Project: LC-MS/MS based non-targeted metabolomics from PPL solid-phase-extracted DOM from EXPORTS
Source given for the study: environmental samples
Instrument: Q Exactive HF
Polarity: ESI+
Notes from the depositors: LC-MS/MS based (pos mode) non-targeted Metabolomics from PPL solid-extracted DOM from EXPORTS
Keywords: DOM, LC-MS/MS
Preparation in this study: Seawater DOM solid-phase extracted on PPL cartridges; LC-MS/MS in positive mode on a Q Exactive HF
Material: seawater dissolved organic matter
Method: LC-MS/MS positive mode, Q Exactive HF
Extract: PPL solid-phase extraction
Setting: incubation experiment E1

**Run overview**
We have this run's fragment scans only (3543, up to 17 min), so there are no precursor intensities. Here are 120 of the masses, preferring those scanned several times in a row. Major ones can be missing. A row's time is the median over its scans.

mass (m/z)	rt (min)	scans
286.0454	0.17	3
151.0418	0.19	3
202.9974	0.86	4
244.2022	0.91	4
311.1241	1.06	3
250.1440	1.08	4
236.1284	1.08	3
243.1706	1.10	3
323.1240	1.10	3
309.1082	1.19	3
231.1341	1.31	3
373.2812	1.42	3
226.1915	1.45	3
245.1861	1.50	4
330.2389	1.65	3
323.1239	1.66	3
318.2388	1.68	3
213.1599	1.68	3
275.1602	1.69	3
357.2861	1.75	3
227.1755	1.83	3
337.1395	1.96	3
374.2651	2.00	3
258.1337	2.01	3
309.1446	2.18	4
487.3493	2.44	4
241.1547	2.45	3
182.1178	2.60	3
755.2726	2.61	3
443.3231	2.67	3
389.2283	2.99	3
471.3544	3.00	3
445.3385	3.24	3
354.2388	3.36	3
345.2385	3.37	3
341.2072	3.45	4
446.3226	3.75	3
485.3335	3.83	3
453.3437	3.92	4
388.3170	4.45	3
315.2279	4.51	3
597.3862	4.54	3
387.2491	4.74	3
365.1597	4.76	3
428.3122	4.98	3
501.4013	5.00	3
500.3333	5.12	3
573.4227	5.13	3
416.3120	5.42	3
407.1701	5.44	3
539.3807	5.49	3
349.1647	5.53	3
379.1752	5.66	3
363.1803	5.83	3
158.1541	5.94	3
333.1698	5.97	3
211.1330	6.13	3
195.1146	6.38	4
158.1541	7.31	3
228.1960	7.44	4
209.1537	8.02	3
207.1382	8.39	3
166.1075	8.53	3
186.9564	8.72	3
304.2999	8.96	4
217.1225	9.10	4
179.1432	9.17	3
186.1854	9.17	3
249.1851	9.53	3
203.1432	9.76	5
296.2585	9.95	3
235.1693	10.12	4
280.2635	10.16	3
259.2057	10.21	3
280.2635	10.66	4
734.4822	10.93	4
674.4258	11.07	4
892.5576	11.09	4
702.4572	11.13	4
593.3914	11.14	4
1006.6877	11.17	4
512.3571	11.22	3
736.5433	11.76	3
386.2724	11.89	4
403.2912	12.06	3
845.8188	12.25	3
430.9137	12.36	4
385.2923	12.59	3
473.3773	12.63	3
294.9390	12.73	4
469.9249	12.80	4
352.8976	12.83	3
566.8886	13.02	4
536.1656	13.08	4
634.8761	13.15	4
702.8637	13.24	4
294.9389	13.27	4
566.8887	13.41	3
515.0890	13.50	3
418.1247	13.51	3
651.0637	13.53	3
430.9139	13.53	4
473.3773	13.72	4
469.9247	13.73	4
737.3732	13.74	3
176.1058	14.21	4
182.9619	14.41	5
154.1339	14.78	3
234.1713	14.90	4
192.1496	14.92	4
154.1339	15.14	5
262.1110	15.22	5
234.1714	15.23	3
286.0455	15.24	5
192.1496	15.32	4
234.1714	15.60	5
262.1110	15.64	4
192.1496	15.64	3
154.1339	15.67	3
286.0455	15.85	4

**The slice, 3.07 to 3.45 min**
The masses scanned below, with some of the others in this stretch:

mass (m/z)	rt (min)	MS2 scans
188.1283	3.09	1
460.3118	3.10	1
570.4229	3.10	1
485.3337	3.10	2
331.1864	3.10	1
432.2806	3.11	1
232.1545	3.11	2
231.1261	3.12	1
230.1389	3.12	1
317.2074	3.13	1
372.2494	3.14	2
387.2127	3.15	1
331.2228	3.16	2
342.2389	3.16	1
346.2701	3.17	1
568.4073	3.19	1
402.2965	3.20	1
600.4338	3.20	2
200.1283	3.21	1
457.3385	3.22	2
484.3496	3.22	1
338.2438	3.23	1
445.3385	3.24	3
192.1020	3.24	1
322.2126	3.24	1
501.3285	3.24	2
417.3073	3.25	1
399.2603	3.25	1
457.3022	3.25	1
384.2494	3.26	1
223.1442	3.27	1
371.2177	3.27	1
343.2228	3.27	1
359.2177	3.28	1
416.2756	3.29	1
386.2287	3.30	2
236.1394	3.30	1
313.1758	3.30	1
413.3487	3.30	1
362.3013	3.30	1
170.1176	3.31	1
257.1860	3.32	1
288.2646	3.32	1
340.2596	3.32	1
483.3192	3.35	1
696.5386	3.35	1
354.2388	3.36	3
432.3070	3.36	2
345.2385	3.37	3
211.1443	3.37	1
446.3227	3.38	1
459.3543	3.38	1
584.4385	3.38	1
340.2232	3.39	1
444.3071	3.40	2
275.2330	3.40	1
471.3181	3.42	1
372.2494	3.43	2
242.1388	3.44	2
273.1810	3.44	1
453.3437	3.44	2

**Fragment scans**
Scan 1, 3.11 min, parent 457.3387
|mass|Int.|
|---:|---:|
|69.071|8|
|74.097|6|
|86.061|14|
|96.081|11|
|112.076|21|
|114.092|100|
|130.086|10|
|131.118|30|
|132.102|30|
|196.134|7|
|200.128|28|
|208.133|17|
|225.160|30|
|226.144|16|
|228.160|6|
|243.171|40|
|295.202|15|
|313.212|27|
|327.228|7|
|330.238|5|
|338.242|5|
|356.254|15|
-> C23H45N4O5+; most likely C23H44N4O5 as [M+H]+. No structure assigned. Estimated probability 0.89. Likely class: Carboxylic acids and derivatives. This scan alone may not settle the call.
Ranked candidates for C23H44N4O5 [M+H]+:
0.13 COC(=O)CCC(=O)NCCCCCCNC(=O)CCCCC(=O)NCCCCCCN (in silico)
0.87 not listed
Assigned peaks:
69.071 C5H9+
74.097 C4H12N+
86.061 C4H8NO+
96.081 C6H10N+
112.076 C6H10NO+
114.092 C6H12NO+
130.086 C6H12NO2+
131.118 C6H15N2O+
132.102 C6H14NO2+
196.134 C11H18NO2+
200.128 C10H18NO3+
208.133 C12H18NO2+
225.160 C12H21N2O2+
226.144 C12H20NO3+
228.160 C12H22NO3+
243.171 C12H23N2O3+
295.202 C16H27N2O3+
327.228 C17H31N2O4+

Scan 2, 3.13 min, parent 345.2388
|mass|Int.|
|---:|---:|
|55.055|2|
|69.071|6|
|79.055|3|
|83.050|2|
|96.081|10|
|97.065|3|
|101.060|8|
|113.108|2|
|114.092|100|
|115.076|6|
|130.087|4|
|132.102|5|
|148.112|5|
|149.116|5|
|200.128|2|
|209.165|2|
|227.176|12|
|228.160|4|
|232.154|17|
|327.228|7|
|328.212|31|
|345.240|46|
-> C17H33N2O5+; most likely C17H32N2O5 as [M+H]+. No structure assigned. Estimated probability 0.99. Likely class: Fatty Acyls.
Assigned peaks:
69.071 C5H9+
96.081 C6H10N+
101.060 C5H9O2+
114.092 C6H12NO+
115.076 C6H11O2+
130.087 C6H12NO2+
132.102 C6H14NO2+
148.112 C10H14N+
227.176 C12H23N2O2+
228.160 C12H22NO3+
232.154 C11H22NO4+
327.228 C17H31N2O4+ (loss of H2O)
345.240 precursor

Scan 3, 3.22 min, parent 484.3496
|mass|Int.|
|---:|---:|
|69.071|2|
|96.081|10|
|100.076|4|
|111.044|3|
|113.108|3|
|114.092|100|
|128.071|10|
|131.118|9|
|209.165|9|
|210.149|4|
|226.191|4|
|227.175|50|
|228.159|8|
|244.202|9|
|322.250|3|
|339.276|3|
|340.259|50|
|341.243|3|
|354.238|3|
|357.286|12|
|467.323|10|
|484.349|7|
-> C24H46N5O5+; most likely C24H45N5O5 as [M+H]+. No structure assigned. Estimated probability 0.93.
Ranked candidates for C24H45N5O5 [M+H]+:
0.19 NC(=O)CCCCCNC(=O)CCCCCNC(=O)CCCCCNC(=O)CCCCC(N)=O (in silico)
0.81 not listed
Assigned peaks:
96.081 C6H10N+
100.076 C5H10NO+
114.092 C6H12NO+
128.071 C6H10NO2+
131.118 C6H15N2O+
209.165 C12H21N2O+
226.191 C12H24N3O+
227.175 C12H23N2O2+
244.202 C12H26N3O2+
467.323 C24H43N4O5+ (loss of NH3)
484.349 precursor

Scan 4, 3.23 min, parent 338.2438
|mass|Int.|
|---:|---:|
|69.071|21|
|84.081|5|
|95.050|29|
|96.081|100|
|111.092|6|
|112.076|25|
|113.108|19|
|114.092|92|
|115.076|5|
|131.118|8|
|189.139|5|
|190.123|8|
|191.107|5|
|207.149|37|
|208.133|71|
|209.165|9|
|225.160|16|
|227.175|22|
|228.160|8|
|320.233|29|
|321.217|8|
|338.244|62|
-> Composition C18H32N3O3+; not identified further. Estimated probability 1.00.
Assigned peaks:
69.071 C5H9+
84.081 C5H10N+
95.050 C6H7O+
96.081 C6H10N+
111.092 C6H11N2+
112.076 C6H10NO+
113.108 C6H13N2+
114.092 C6H12NO+
115.076 C6H11O2+
131.118 C6H15N2O+
189.139 C12H17N2+
190.123 C12H16NO+
191.107 C12H15O2+
207.149 C12H19N2O+
208.133 C12H18NO2+
209.165 C12H21N2O+
225.160 C12H21N2O2+
227.175 C12H23N2O2+
228.160 C12H22NO3+
338.244 precursor

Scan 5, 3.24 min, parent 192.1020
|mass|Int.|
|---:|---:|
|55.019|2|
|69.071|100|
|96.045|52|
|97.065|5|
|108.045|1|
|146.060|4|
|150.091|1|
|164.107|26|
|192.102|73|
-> Composition C11H14NO2+; not identified further. Estimated probability 0.99.
Assigned peaks:
69.071 C5H9+
96.045 C5H6NO+ (loss of C6H8O)
97.065 C6H9O+ (loss of C5H5NO)
164.107 C10H14NO+ (loss of CO)
192.102 precursor

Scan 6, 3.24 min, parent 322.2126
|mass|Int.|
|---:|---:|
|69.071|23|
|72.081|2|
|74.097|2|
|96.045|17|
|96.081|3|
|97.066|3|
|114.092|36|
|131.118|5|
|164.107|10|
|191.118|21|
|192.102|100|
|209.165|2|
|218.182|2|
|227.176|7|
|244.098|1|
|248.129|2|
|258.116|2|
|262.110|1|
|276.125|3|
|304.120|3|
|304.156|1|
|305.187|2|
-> Composition C17H28N3O3+; not identified further. Estimated probability 0.98.
Assigned peaks:
69.071 C5H9+
96.045 C5H6NO+
114.092 C6H12NO+
131.118 C6H15N2O+
164.107 C10H14NO+
191.118 C11H15N2O+
192.102 C11H14NO2+
227.176 C12H23N2O2+ (loss of C5H5NO)

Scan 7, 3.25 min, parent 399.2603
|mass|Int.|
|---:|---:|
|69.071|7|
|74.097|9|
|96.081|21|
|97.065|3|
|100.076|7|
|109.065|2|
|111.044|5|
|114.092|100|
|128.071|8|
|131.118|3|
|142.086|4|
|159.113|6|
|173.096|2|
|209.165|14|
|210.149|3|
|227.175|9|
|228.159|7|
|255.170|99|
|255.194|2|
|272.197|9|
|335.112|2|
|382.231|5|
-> Composition C19H35N4O5+; not identified further. Estimated probability 0.93.
Assigned peaks:
69.071 C5H9+
74.097 C4H12N+
96.081 C6H10N+
100.076 C5H10NO+
111.044 C6H7O2+
114.092 C6H12NO+
128.071 C6H10NO2+
159.113 C7H15N2O2+
209.165 C12H21N2O+
227.175 C12H23N2O2+
255.170 C13H23N2O3+

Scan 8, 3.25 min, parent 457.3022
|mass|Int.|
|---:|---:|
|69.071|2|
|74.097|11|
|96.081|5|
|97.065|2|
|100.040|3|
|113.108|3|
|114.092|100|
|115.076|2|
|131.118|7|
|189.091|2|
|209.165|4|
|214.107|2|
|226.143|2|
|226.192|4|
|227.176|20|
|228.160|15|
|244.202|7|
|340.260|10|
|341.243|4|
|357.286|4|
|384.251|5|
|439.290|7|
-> C22H41N4O6+; most likely C22H40N4O6 as [M+H]+. No structure assigned. Estimated probability 0.87.
Assigned peaks:
74.097 C4H12N+
96.081 C6H10N+
114.092 C6H12NO+
131.118 C6H15N2O+
227.176 C12H23N2O2+
228.160 C12H22NO3+
244.202 C12H26N3O2+
340.260 C18H34N3O3+
384.251 C19H34N3O5+ (loss of C3H7NO)

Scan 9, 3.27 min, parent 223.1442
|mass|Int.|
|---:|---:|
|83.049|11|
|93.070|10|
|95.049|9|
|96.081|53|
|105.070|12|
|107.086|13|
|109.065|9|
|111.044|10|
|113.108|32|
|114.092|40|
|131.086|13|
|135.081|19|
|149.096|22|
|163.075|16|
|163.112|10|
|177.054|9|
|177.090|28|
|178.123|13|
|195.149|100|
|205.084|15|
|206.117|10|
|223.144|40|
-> Composition C12H19N2O2+; not identified further. Estimated probability 0.96.
Assigned peaks:
83.049 C5H7O+
93.070 C7H9+
95.049 C6H7O+
96.081 C6H10N+
105.070 C8H9+
107.086 C8H11+
109.065 C7H9O+
111.044 C6H7O2+
113.108 C6H13N2+
114.092 C6H12NO+
131.086 C10H11+ (loss of C2H8N2O2)
135.081 C9H11O+ (loss of C3H8N2O)
149.096 C10H13O+ (loss of C2H6N2O)
163.075 C10H11O2+ (loss of C2H8N2)
163.112 C11H15O+ (loss of CH4N2O)
178.123 C11H16NO+ (loss of CH3NO)
195.149 C11H19N2O+ (loss of CO)
223.144 precursor

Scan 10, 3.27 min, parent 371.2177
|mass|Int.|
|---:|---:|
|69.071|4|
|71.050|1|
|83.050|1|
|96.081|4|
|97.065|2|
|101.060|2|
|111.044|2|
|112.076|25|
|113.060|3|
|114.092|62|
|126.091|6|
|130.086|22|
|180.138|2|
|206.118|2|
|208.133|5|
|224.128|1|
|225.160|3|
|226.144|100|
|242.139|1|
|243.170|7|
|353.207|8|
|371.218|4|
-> Composition C18H31N2O6+; not identified further. Estimated probability 0.99.
Assigned peaks:
96.081 C6H10N+
112.076 C6H10NO+
114.092 C6H12NO+
126.091 C7H12NO+
130.086 C6H12NO2+
208.133 C12H18NO2+
226.144 C12H20NO3+
243.170 C12H23N2O3+
371.218 precursor

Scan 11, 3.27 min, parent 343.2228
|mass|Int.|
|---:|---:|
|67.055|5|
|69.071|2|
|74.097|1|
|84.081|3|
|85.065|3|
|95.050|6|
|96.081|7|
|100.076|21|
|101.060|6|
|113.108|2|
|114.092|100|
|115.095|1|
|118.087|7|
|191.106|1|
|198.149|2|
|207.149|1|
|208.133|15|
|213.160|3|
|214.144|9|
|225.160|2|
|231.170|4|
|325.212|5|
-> C17H31N2O5+; most likely C17H30N2O5 as [M+H]+. No structure assigned. Estimated probability 0.97. Likely class: Fatty Acyls.
Assigned peaks:
67.055 C5H7+
95.050 C6H7O+
96.081 C6H10N+
100.076 C5H10NO+
101.060 C5H9O2+
114.092 C6H12NO+
118.087 C5H12NO2+
208.133 C12H18NO2+
214.144 C11H20NO3+
231.170 C11H23N2O3+
325.212 C17H29N2O4+ (loss of H2O)

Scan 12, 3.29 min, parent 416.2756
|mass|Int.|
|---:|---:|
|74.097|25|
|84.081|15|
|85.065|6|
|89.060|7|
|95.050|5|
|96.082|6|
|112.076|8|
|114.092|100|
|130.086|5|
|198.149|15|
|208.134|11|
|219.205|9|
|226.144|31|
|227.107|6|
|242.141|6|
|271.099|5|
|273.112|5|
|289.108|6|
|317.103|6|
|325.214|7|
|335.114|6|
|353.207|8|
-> Low-mass fragments fit 114.092 C6H12NO+, 112.076 C6H10NO+, 95.050 C6H7O+, 89.060 C4H9O2+, 85.065 C5H9O+, 84.081 C5H10N+, 74.097 C4H12N+.

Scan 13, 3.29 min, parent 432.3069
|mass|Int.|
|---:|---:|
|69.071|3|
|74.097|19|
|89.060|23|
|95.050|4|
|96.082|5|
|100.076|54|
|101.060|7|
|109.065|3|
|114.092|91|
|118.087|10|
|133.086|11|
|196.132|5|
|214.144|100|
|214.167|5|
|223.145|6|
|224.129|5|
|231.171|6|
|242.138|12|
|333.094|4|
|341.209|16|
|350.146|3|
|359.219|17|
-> C21H42N3O6+; most likely C21H38N2O6 as [M+NH4]+. No structure assigned. Estimated probability 0.82.
Assigned peaks:
74.097 C4H12N+
96.082 C6H10N+
100.076 C5H10NO+
101.060 C5H9O2+
114.092 C6H12NO+
118.087 C5H12NO2+
214.144 C11H20NO3+
223.145 C12H19N2O2+
224.129 C12H18NO3+
231.171 C11H23N2O3+
359.219 C17H31N2O6+ (loss of C4H11N)

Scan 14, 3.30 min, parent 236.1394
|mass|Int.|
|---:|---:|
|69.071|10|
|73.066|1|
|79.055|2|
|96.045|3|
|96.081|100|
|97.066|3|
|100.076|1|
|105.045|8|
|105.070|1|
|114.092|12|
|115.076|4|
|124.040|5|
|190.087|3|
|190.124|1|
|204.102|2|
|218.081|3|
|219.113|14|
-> C12H18N3O2+; most likely C12H17N3O2 as [M+H]+. No structure assigned. Estimated probability 0.79.
Assigned peaks:
69.071 C5H9+
96.081 C6H10N+
105.045 C6H5N2+
114.092 C6H12NO+
115.076 C6H11O2+
124.040 C6H6NO2+
219.113 C12H15N2O2+ (loss of NH3)

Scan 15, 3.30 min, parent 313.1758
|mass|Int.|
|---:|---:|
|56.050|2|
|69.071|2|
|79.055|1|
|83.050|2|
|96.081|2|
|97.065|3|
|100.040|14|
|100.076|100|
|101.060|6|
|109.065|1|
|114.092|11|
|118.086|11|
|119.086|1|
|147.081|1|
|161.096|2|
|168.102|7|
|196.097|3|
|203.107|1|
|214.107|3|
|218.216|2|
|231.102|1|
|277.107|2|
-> Ion formula probably C15H25N2O5+. Estimated probability 0.54.
Assigned peaks:
100.040 C4H6NO2+
100.076 C5H10NO+
101.060 C5H9O2+
114.092 C6H12NO+
118.086 C5H12NO2+
168.102 C9H14NO2+

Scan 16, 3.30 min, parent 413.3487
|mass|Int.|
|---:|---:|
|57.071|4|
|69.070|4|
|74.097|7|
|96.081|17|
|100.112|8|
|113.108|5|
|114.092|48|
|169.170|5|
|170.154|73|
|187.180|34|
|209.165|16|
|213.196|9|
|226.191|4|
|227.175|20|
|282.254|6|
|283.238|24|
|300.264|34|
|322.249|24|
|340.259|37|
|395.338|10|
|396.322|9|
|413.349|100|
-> C22H45N4O3+; most likely C22H44N4O3 as [M+H]+. No structure assigned. Estimated probability 0.99.
Assigned peaks:
57.071 C4H9+
69.070 C5H9+
74.097 C4H12N+
96.081 C6H10N+
100.112 C6H14N+
113.108 C6H13N2+
114.092 C6H12NO+
169.170 C10H21N2+
170.154 C10H20NO+
187.180 C10H23N2O+
209.165 C12H21N2O+
213.196 C12H25N2O+
227.175 C12H23N2O2+
283.238 C16H31N2O2+
396.322 C22H42N3O3+ (loss of NH3)
413.349 precursor

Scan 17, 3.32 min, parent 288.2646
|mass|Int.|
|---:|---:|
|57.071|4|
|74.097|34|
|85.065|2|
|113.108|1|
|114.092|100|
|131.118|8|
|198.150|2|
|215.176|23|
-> Tentative formulas, best first: C15H34N3O2+, score 0.78. If right, neutral C15H33N3O2, [M+H]+. If C15H34N3O2+: peaks explained: 215.176 C11H23N2O2+, 131.118 C6H15N2O+, 114.092 C6H12NO+, 74.097 C4H12N+, 57.071 C4H9+.

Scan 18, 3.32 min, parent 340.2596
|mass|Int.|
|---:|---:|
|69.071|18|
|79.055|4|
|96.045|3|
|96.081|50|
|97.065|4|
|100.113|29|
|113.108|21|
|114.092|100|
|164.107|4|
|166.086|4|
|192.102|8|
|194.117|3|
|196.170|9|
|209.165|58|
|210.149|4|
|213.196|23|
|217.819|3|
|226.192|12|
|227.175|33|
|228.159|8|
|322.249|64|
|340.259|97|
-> C18H34N3O3+; most likely C18H33N3O3 as [M+H]+. No structure assigned. Estimated probability 0.76.
Ranked candidates for C18H33N3O3 [M+H]+:
0.23 O=C1CCCCCNC(=O)CCCCCNC(=O)CCCCCN1
0.13 O=C1CCCCCNC(=O)CCCCC(=O)NCCCCCCN1 (in silico)
0.64 not listed
Assigned peaks:
69.071 C5H9+
96.081 C6H10N+
100.113 C6H14N+
113.108 C6H13N2+
114.092 C6H12NO+
196.170 C12H22NO+
209.165 C12H21N2O+
210.149 C12H20NO2+
213.196 C12H25N2O+
226.192 C12H24N3O+
227.175 C12H23N2O2+
340.259 precursor

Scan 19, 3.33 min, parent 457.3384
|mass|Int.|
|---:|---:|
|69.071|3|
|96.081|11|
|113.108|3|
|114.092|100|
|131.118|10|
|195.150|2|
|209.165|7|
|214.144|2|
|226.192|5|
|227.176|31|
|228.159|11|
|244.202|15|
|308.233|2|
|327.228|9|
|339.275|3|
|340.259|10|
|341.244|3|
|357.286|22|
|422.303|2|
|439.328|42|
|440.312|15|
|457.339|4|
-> C23H45N4O5+; most likely C23H44N4O5 as [M+H]+. No structure assigned. Estimated probability 0.86.
Assigned peaks:
96.081 C6H10N+
114.092 C6H12NO+
131.118 C6H15N2O+
209.165 C12H21N2O+
226.192 C12H24N3O+
227.176 C12H23N2O2+
228.159 C12H22NO3+
244.202 C12H26N3O2+
457.339 precursor

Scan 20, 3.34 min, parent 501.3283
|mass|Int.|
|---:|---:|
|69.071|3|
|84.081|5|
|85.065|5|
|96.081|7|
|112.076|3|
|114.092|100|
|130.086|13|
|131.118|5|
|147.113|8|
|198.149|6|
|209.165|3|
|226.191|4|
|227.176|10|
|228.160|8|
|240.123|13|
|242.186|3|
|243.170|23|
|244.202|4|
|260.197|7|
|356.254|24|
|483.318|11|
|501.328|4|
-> C24H45N4O7+; most likely C24H44N4O7 as [M+H]+. No structure assigned. Estimated probability 0.85.
Assigned peaks:
84.081 C5H10N+
85.065 C5H9O+
96.081 C6H10N+
114.092 C6H12NO+
130.086 C6H12NO2+
131.118 C6H15N2O+
147.113 C6H15N2O2+
198.149 C11H20NO2+
227.176 C12H23N2O2+
228.160 C12H22NO3+
240.123 C12H18NO4+
243.170 C12H23N2O3+
244.202 C12H26N3O2+
260.197 C12H26N3O3+
483.318 C24H43N4O6+ (loss of H2O)
501.328 precursor

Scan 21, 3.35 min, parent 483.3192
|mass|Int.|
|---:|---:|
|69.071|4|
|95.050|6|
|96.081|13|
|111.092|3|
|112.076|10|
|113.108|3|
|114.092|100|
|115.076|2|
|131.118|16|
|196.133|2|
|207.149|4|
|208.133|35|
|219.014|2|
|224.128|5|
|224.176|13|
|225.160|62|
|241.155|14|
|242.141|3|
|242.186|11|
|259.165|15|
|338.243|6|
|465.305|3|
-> Ion formula probably C24H43N4O6+. This ion alone may not settle the call. Estimated probability 0.67.
Assigned peaks:
95.050 C6H7O+
96.081 C6H10N+
112.076 C6H10NO+
114.092 C6H12NO+
131.118 C6H15N2O+
208.133 C12H18NO2+
224.176 C12H22N3O+
225.160 C12H21N2O2+
241.155 C12H21N2O3+
242.186 C12H24N3O2+
259.165 C12H23N2O4+

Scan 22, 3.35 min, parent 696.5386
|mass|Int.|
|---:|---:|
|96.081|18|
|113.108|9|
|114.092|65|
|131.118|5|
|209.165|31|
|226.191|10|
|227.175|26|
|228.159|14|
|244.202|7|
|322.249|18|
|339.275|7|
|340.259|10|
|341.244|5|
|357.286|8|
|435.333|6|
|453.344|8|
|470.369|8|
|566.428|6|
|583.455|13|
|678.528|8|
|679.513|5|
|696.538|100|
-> C36H70N7O6+; most likely C36H69N7O6 as [M+H]+. No structure assigned. Estimated probability 0.93.
Ranked candidates:
0.19 NCCCCCC(=O)NCCCCCC(=O)NCCCCCC(=O)NCCCCCC(=O)NCCCCCC(=O)NCCCCCC(N)=O as [M+H]+ (in silico)
0.03 O=C1CCCCCNC(=O)CCCCCNC(=O)CCCCCNC(=O)CCCCCNC(=O)CCCCCNC(=O)CCCCCN1 as [M+NH4]+
0.78 not listed
Assigned peaks:
96.081 C6H10N+
113.108 C6H13N2+
114.092 C6H12NO+
131.118 C6H15N2O+
209.165 C12H21N2O+
226.191 C12H24N3O+
227.175 C12H23N2O2+
322.249 C16H30N6O+•
339.275 C16H33N7O+•
340.259 C16H32N6O2+•
341.244 C18H33N2O4+
470.369 C19H48N7O6+
566.428 C30H56N5O5+
583.455 C30H59N6O5+
679.513 C36H67N6O6+ (loss of NH3)
696.538 precursor

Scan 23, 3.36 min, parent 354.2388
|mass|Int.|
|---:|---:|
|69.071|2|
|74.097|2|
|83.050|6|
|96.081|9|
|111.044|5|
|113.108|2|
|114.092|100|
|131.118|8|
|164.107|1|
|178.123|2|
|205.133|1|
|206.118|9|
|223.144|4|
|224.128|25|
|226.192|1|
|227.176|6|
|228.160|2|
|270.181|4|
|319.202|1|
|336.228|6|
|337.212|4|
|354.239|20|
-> Composition C18H32N3O4+; not identified further. Estimated probability 0.99.
Assigned peaks:
83.050 C5H7O+
96.081 C6H10N+
111.044 C6H7O2+
114.092 C6H12NO+
131.118 C6H15N2O+
206.118 C12H16NO2+
224.128 C12H18NO3+
227.176 C12H23N2O2+
354.239 precursor

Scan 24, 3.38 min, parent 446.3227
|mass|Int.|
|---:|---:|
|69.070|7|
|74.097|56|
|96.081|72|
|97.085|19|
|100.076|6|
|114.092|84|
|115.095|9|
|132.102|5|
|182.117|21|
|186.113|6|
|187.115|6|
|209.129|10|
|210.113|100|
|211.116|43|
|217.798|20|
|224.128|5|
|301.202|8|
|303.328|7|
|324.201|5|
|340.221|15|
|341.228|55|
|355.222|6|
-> Tentative formulas, best first: C22H44N3O6+, score 0.09. Low-mass fragments fit 114.092 C6H12NO+, 100.076 C5H10NO+, 96.081 C6H10N+, 74.097 C4H12N+, 69.070 C5H9+.

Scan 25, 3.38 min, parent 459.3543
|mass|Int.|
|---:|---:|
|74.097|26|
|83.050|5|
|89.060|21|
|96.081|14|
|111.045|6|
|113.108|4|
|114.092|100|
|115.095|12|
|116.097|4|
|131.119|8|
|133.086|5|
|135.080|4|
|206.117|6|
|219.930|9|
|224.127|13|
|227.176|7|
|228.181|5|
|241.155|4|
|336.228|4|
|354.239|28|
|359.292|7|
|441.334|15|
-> Tentative formulas, best first: C23H47N4O5+, score 0.15. Low-mass fragments fit 131.119 C6H15N2O+, 114.092 C6H12NO+, 111.045 C6H7O2+, 96.081 C6H10N+, 89.060 C4H9O2+, 74.097 C4H12N+.

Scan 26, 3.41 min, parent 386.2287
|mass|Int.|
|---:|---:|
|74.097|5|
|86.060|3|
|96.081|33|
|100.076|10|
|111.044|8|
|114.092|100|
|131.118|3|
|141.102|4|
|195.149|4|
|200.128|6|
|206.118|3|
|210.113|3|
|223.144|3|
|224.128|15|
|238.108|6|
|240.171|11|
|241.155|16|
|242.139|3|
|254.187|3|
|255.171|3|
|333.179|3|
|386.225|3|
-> Ion formula probably C18H32N3O6+. Estimated probability 0.72.
Assigned peaks:
74.097 C4H12N+
96.081 C6H10N+
100.076 C5H10NO+
111.044 C6H7O2+
114.092 C6H12NO+
200.128 C10H18NO3+
224.128 C12H18NO3+
238.108 C12H16NO4+
240.171 C12H22N3O2+
241.155 C12H21N2O3+

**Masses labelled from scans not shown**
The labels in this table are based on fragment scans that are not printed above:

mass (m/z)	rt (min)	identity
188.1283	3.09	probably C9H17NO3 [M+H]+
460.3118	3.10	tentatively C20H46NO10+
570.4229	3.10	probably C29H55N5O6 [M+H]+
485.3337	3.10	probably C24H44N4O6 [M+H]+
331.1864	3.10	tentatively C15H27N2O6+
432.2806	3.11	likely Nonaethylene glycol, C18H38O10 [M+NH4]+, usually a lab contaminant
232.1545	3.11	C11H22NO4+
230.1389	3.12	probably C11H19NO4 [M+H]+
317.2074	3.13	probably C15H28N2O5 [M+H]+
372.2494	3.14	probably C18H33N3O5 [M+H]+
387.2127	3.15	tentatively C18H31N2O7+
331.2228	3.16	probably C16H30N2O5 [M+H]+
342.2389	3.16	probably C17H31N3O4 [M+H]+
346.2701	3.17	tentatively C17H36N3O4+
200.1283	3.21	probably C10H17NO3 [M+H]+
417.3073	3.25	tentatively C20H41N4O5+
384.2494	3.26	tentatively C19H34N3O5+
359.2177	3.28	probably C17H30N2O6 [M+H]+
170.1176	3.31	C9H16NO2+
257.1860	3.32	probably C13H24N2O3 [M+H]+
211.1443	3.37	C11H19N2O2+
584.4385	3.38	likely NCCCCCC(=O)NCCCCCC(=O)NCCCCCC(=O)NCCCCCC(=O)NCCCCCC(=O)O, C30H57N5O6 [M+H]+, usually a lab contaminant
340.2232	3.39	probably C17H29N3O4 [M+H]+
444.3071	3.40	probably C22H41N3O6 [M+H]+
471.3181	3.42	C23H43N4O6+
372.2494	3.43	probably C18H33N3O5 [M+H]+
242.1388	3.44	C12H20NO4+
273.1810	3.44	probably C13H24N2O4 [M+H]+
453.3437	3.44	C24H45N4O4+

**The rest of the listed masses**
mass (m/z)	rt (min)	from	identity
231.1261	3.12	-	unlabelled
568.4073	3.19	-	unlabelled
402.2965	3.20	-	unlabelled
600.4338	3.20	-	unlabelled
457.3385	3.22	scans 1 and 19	probably C23H44N4O5 [M+H]+
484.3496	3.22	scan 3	probably C24H45N5O5 [M+H]+
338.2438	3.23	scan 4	C18H32N3O3+
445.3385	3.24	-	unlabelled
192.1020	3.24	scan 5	C11H14NO2+
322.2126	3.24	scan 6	C17H28N3O3+
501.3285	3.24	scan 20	probably C24H44N4O7 [M+H]+
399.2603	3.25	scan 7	C19H35N4O5+
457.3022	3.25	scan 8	probably C22H40N4O6 [M+H]+
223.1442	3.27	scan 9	C12H19N2O2+
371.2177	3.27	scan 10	C18H31N2O6+
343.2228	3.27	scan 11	probably C17H30N2O5 [M+H]+
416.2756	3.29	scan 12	unlabelled
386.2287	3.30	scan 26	tentatively C18H32N3O6+
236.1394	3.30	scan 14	probably C12H17N3O2 [M+H]+
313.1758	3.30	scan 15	tentatively C15H25N2O5+
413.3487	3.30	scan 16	probably C22H44N4O3 [M+H]+
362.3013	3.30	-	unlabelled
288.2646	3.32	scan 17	unlabelled
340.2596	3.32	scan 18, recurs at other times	probably C18H33N3O3 [M+H]+ (perhaps background, or a peak's tail)
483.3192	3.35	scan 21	tentatively C24H43N4O6+
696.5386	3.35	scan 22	probably C36H69N7O6 [M+H]+
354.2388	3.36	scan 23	C18H32N3O4+
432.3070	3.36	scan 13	probably C21H38N2O6 [M+NH4]+
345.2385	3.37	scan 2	probably C17H32N2O5 [M+H]+
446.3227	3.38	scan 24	unlabelled
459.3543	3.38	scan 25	unlabelled
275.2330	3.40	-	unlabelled